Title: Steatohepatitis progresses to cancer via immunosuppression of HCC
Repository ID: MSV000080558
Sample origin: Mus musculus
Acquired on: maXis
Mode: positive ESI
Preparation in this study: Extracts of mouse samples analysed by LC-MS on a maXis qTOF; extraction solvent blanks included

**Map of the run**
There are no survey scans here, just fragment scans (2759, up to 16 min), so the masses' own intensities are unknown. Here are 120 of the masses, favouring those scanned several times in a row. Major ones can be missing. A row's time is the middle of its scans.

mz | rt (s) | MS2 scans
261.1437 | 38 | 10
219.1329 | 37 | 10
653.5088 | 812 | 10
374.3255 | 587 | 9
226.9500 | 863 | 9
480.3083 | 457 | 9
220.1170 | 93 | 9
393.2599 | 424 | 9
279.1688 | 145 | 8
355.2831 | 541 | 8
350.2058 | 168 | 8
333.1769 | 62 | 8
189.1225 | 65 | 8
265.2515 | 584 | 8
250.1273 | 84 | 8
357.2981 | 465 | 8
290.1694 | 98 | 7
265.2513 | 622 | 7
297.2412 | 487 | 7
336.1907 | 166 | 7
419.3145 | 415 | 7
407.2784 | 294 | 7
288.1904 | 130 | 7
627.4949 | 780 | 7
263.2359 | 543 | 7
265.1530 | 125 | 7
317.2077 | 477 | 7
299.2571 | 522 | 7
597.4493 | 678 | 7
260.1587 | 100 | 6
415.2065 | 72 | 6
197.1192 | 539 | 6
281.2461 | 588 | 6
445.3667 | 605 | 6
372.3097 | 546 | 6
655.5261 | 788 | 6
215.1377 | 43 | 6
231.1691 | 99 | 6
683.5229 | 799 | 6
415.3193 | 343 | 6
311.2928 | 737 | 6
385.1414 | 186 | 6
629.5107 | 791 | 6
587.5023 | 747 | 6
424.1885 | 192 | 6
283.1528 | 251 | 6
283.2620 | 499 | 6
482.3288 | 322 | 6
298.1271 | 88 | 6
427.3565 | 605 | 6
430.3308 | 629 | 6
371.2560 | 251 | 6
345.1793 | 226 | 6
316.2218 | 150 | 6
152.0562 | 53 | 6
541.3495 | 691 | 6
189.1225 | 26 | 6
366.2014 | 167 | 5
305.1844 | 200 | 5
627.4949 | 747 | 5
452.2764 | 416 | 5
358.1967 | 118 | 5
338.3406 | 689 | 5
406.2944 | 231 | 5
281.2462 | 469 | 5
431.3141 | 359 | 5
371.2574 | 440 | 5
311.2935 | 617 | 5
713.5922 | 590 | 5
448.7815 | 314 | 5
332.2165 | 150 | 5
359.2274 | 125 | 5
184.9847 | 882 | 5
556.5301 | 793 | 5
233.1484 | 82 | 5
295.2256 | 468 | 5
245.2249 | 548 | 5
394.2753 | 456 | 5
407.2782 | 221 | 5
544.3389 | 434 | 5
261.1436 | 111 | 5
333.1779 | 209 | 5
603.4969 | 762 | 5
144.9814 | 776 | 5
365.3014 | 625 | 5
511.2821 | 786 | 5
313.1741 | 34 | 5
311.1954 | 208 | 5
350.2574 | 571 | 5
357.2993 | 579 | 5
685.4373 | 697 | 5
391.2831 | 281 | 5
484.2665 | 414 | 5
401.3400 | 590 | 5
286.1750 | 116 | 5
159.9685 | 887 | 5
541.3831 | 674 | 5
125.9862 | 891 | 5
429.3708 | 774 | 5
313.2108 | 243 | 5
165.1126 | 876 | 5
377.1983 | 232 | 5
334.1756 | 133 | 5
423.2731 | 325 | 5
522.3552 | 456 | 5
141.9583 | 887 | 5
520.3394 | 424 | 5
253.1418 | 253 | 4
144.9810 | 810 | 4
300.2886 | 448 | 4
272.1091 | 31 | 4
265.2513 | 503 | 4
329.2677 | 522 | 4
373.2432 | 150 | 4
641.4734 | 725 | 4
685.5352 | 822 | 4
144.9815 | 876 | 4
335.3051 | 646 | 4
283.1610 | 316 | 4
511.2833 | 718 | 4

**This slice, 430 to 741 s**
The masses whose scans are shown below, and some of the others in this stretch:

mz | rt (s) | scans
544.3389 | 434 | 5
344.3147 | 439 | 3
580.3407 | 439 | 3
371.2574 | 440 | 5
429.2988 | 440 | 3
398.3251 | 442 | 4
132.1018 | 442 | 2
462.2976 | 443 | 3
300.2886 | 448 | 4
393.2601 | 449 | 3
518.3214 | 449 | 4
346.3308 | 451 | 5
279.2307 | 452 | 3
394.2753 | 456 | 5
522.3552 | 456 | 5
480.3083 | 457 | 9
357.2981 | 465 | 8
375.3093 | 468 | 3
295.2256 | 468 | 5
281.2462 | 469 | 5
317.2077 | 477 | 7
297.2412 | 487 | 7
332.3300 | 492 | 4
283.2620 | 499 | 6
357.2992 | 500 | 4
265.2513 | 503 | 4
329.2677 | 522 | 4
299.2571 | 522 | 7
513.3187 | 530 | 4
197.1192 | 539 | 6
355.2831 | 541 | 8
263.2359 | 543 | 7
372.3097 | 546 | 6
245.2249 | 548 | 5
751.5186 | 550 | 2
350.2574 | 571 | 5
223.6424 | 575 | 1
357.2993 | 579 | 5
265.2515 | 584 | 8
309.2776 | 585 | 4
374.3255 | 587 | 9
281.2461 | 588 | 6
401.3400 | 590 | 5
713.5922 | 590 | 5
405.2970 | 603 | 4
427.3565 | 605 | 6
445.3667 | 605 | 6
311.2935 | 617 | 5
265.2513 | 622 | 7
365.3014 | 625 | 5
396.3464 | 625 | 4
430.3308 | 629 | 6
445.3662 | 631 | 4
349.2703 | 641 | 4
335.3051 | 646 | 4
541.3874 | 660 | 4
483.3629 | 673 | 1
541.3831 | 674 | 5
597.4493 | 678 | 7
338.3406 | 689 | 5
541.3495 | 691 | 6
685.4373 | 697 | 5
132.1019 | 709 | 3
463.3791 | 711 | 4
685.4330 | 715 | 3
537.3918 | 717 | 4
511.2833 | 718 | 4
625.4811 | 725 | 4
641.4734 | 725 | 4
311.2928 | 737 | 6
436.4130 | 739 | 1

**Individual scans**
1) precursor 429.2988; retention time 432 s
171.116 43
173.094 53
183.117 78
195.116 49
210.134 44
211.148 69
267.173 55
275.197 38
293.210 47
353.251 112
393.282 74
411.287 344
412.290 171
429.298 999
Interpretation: Ion formula C27H41O4+; adduct and structure open. (p = 0.98).
Peaks: 171.116 C13H15+; 183.117 C14H15+; 195.116 C15H15+; 211.148 C16H19+; 267.173 C19H23O+; 275.197 C18H27O2+; 293.210 C18H29O3+; 411.287 C27H39O3+; 429.298 precursor

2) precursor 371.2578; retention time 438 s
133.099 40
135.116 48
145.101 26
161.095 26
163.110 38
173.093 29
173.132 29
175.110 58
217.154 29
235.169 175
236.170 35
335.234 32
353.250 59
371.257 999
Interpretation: Likely 3-oxochola-4,6-dien-24-oate, CC(CCC(=O)O)C1CCC2C3C=CC4=CC(=O)CCC4(C)C3CCC12C (C24H34O3, [M+H]+). (p = 0.80). Class: Steroids and steroid derivatives.
Peaks: 135.116 C10H15+; 145.101 C11H13+; 161.095 C11H13O+; 173.132 C13H17+; 175.110 C12H15O+; 235.169 C15H23O2+; 335.234 C24H31O+; 353.250 C24H33O2+; 371.257 precursor
Possible structures for C24H34O3 [M+H]+ (probability): 0.80 3-oxochola-4,6-dien-24-oate, CC(CCC(=O)O)C1CCC2C3C=CC4=CC(=O)CCC4(C)C3CCC12C; 0.03 C=CCC1CC2=CC(=O)CCC2(C)C2CCC3(C)C(CC(=O)O)CCC3C12; 0.17 other

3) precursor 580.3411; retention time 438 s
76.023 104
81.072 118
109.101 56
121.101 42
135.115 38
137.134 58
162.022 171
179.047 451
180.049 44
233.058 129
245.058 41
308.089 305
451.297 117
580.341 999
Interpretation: Tentatively CC(C)=CCCC(C)=CCCC(C)=CCCC(C)=CCSCC(NC(=O)CCC(N)C(=O)O)C(=O)NCC(=O)O or a related isomer (C30H49N3O6S, [M+H]+). (p = 0.65). Class: Carboxylic acids and derivatives.
Peaks: 109.101 C8H13+; 121.101 C9H13+; 162.022 C5H8NO3S+; 179.047 C5H11N2O3S+; 451.297 C25H43N2O3S+; 580.341 precursor

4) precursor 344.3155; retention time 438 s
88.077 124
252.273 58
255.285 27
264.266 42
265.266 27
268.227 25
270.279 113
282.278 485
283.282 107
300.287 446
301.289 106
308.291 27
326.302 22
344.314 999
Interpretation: Ion formula C20H42NO3+; adduct and structure open. This scan alone may not settle the call. (p = 0.97).
Peaks: 264.266 C18H34N+; 270.279 C17H36NO+; 282.278 C18H36NO+; 300.287 C18H38NO2+; 308.291 C20H38NO+; 326.302 C20H40NO2+; 344.314 precursor

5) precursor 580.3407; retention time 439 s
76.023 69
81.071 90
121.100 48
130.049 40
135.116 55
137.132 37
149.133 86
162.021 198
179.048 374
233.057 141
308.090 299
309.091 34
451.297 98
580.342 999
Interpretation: Tentatively CC(C)=CCCC(C)=CCCC(C)=CCCC(C)=CCSCC(NC(=O)CCC(N)C(=O)O)C(=O)NCC(=O)O or a related isomer (C30H49N3O6S, [M+H]+). (p = 0.65). Class: Carboxylic acids and derivatives.
Peaks: 81.071 C6H9+; 121.100 C9H13+; 130.049 C5H8NO3+; 135.116 C10H15+; 137.132 C10H17+; 149.133 C11H17+; 162.021 C5H8NO3S+; 451.297 C25H43N2O3S+; 580.342 precursor

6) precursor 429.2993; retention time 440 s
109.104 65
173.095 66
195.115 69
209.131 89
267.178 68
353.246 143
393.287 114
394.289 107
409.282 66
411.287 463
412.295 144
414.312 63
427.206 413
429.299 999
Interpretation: Tentative composition C27H41O4+. (p = 0.82).
Peaks: 173.095 C12H13O+; 195.115 C15H15+; 209.131 C16H17+; 353.246 C24H33O2+; 411.287 C27H39O3+; 429.299 precursor

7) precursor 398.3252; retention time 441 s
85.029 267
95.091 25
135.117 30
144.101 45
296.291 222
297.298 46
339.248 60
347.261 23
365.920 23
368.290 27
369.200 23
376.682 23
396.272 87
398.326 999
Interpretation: Tentative composition C23H44NO4+.

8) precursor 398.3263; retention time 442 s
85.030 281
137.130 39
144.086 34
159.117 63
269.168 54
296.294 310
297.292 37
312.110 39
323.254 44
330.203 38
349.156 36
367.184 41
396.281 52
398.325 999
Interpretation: Tentative composition C23H44NO4+.

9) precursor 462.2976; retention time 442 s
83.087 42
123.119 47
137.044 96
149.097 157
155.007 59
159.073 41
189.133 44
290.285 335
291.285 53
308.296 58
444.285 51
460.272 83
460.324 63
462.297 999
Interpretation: A weak lead: LPE O-18:3, C23H44NO6P, [M+H]+. This scan alone may not settle the call. (p = 0.69).
Peaks: 149.097 C10H13O+; 290.285 C20H36N+; 308.296 C20H38NO+; 444.285 C23H43NO5P+; 462.297 precursor

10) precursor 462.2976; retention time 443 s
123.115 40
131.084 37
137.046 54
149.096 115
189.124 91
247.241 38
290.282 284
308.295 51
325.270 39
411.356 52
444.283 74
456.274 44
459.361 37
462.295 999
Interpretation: A weak lead: LPE O-18:3, C23H44NO6P, [M+H]+. This scan alone may not settle the call. (p = 0.69).
Peaks: 123.115 C9H15+; 131.084 C10H11+; 149.096 C10H13O+; 247.241 C18H31+; 290.282 C20H36N+; 308.295 C20H38NO+; 325.270 C20H37O3+; 444.283 C23H43NO5P+; 462.295 precursor

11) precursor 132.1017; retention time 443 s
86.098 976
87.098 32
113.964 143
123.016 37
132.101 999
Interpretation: Ion formula C6H14NO2+; adduct and structure open. This scan alone may not settle the call.

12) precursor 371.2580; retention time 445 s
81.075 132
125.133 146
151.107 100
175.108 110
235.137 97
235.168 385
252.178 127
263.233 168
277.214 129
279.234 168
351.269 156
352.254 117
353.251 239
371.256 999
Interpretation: Tentative composition C24H35O3+.

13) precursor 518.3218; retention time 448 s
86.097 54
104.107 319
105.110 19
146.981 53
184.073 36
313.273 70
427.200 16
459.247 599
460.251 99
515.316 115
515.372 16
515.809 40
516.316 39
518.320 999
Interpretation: A weak lead: LPC 16:0, C24H50NO7P, [M+Na]+. (p = 0.66).
Peaks: 86.097 C5H12N+; 104.107 C5H14NO+; 146.981 C2H5NaO4P+; 313.273 C19H37O3+; 459.247 C21H41NaO7P+; 518.320 precursor

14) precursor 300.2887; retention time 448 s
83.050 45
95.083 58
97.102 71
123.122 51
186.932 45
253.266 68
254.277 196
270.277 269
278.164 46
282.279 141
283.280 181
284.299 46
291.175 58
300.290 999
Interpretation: Ion formula C18H38NO2+; adduct and structure open.

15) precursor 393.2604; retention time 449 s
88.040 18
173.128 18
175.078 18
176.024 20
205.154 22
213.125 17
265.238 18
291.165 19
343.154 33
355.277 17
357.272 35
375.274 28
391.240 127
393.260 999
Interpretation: Tentative composition C21H38NaO5+. This ion alone may not settle the call.

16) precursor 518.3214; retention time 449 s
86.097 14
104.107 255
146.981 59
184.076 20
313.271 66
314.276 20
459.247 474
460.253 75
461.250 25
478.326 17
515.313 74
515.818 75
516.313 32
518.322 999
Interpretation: A weak lead: LPC 16:0, C24H50NO7P, [M+Na]+. (p = 0.67).
Peaks: 104.107 C5H14NO+; 146.981 C2H5NaO4P+; 184.076 C12H10NO+; 313.271 C19H37O3+; 459.247 C21H41NaO7P+; 518.322 precursor

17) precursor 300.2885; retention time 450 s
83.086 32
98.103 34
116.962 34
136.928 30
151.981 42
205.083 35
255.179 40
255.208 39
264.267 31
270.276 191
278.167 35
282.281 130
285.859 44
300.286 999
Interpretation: Ion formula C18H38NO2+; adduct and structure open.

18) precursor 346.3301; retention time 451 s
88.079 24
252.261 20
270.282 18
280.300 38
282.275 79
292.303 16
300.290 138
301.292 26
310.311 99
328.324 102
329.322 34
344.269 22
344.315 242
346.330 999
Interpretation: Ion formula C20H44NO3+; adduct and structure open. This scan alone may not settle the call.

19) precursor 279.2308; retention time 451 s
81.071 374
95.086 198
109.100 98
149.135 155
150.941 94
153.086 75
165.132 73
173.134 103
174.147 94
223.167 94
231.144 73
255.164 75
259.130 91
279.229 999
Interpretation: Ion formula C18H31O2+; adduct and structure open.

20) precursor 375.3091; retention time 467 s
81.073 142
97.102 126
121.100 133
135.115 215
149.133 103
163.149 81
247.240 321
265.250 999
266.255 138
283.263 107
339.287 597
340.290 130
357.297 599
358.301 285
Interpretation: Ion formula C21H43O5+; adduct and structure open. (p = 1.00). Class: Fatty Acyls.
Peaks: 97.102 C7H13+; 121.100 C9H13+; 149.133 C11H17+; 163.149 C12H19+; 247.240 C18H31+; 265.250 C18H33O+; 283.263 C18H35O2+; 339.287 C21H39O3+; 357.297 C21H41O4+

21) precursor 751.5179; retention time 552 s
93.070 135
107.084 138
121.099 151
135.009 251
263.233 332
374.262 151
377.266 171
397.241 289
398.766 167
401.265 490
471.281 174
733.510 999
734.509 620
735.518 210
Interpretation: Losses from the precursor: H2O to 733.510. Low-mass fragments fit 93.070 C7H9+.

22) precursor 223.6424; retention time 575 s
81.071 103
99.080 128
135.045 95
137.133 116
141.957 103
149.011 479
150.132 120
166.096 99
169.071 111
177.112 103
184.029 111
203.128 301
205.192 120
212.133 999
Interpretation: No annotation.

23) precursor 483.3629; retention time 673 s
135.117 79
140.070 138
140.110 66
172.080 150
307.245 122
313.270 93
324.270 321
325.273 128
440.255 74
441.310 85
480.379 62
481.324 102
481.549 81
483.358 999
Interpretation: Low-mass fragments fit 135.117 C10H15+.

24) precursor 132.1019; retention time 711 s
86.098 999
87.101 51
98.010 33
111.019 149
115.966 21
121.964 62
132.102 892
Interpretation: Ion formula C6H14NO2+; adduct and structure open. This scan alone may not settle the call.

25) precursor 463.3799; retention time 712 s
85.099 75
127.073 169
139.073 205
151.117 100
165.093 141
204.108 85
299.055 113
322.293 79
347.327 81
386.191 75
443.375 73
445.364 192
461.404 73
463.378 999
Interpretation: Tentative composition C29H51O4+. This scan alone may not settle the call.

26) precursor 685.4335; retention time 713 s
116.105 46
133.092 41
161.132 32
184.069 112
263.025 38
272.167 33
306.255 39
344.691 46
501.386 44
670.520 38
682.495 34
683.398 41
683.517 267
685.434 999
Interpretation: Ion formula C42H63NaO4P+; adduct and structure open. This ion alone may not settle the call.

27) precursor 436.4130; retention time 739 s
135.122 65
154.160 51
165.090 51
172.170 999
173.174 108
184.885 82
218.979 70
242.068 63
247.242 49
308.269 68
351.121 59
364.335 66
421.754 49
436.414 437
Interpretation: Candidate ion formulas, none certain: C28H54NO2+, score 0.37.

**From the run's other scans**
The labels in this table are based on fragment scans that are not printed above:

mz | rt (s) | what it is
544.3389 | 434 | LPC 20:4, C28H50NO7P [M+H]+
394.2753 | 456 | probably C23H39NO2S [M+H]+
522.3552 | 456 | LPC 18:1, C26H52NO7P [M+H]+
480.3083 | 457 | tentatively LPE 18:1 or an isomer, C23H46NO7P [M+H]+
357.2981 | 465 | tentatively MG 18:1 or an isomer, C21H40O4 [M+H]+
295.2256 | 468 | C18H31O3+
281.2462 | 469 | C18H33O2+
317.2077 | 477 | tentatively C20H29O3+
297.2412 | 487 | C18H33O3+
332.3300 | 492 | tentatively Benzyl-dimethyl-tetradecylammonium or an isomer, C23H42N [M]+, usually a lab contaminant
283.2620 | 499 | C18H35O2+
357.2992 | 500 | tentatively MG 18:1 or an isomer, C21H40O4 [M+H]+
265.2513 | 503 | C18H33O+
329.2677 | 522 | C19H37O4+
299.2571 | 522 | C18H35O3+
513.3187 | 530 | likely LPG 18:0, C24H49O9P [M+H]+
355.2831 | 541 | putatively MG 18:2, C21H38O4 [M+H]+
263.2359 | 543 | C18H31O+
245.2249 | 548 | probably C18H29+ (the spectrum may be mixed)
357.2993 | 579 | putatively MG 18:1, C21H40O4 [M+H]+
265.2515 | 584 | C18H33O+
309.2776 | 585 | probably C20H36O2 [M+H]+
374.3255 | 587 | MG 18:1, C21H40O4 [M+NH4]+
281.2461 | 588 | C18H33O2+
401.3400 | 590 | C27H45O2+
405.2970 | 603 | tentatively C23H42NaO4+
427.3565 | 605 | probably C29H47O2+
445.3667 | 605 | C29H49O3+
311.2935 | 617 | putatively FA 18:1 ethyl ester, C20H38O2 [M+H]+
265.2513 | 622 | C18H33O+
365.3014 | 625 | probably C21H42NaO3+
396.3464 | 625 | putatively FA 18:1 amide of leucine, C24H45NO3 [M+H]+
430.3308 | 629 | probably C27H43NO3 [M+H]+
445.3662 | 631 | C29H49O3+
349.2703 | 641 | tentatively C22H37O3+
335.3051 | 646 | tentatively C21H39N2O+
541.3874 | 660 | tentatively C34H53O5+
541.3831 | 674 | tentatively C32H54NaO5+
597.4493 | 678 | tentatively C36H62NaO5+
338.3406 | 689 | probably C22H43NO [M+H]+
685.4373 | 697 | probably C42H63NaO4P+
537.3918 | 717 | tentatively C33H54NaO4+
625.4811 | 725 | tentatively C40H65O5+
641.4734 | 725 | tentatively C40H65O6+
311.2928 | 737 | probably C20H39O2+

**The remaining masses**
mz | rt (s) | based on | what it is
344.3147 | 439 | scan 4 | probably C20H42NO3+
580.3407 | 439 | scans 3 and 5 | tentatively CC(C)=CCCC(C)=CCCC(C)=CCCC(C)=CCSCC(NC(=O)CCC(N)C(=O)O)C(=O)NCC(=O)O or an isomer, C30H49N3O6S [M+H]+
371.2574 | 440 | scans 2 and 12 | likely 3-oxochola-4,6-dien-24-oate, C24H34O3 [M+H]+
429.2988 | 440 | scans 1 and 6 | C27H41O4+
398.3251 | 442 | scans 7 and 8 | tentatively C23H44NO4+
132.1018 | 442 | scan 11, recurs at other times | probably C6H14NO2+ (perhaps background, or a peak's tail)
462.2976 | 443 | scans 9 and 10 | tentatively LPE O-18:3, C23H44NO6P [M+H]+
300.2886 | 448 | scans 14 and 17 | probably C18H38NO2+
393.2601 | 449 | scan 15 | tentatively C21H38NaO5+
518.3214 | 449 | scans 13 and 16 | tentatively LPC 16:0, C24H50NO7P [M+Na]+
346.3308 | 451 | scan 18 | probably C20H44NO3+
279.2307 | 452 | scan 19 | probably C18H31O2+
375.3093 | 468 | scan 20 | C21H43O5+
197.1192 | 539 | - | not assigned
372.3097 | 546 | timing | probably [M+NH4]+ of the molecule that gives 355.2831 (putatively MG 18:2)
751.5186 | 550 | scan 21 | not assigned
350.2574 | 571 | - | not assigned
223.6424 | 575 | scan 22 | not assigned
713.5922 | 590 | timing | probably [2M+H]+ of the molecule that gives 374.3255 (MG 18:1)
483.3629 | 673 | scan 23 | not assigned
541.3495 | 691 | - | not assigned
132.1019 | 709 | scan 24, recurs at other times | probably C6H14NO2+ (perhaps background, or a peak's tail)
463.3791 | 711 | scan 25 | tentatively C29H51O4+
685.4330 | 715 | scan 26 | probably C42H63NaO4P+
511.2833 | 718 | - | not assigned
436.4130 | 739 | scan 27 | not assigned

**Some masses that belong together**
- At 541 s, 2 masses probably come from one molecule, putatively MG 18:2 (C21H38O4): 355.2831 [M+H]+ and 372.3097 [M+NH4]+.
- At 587 s, 2 masses probably come from one molecule, MG 18:1 (C21H40O4): 374.3255 [M+NH4]+ and 713.5922 [2M+H]+.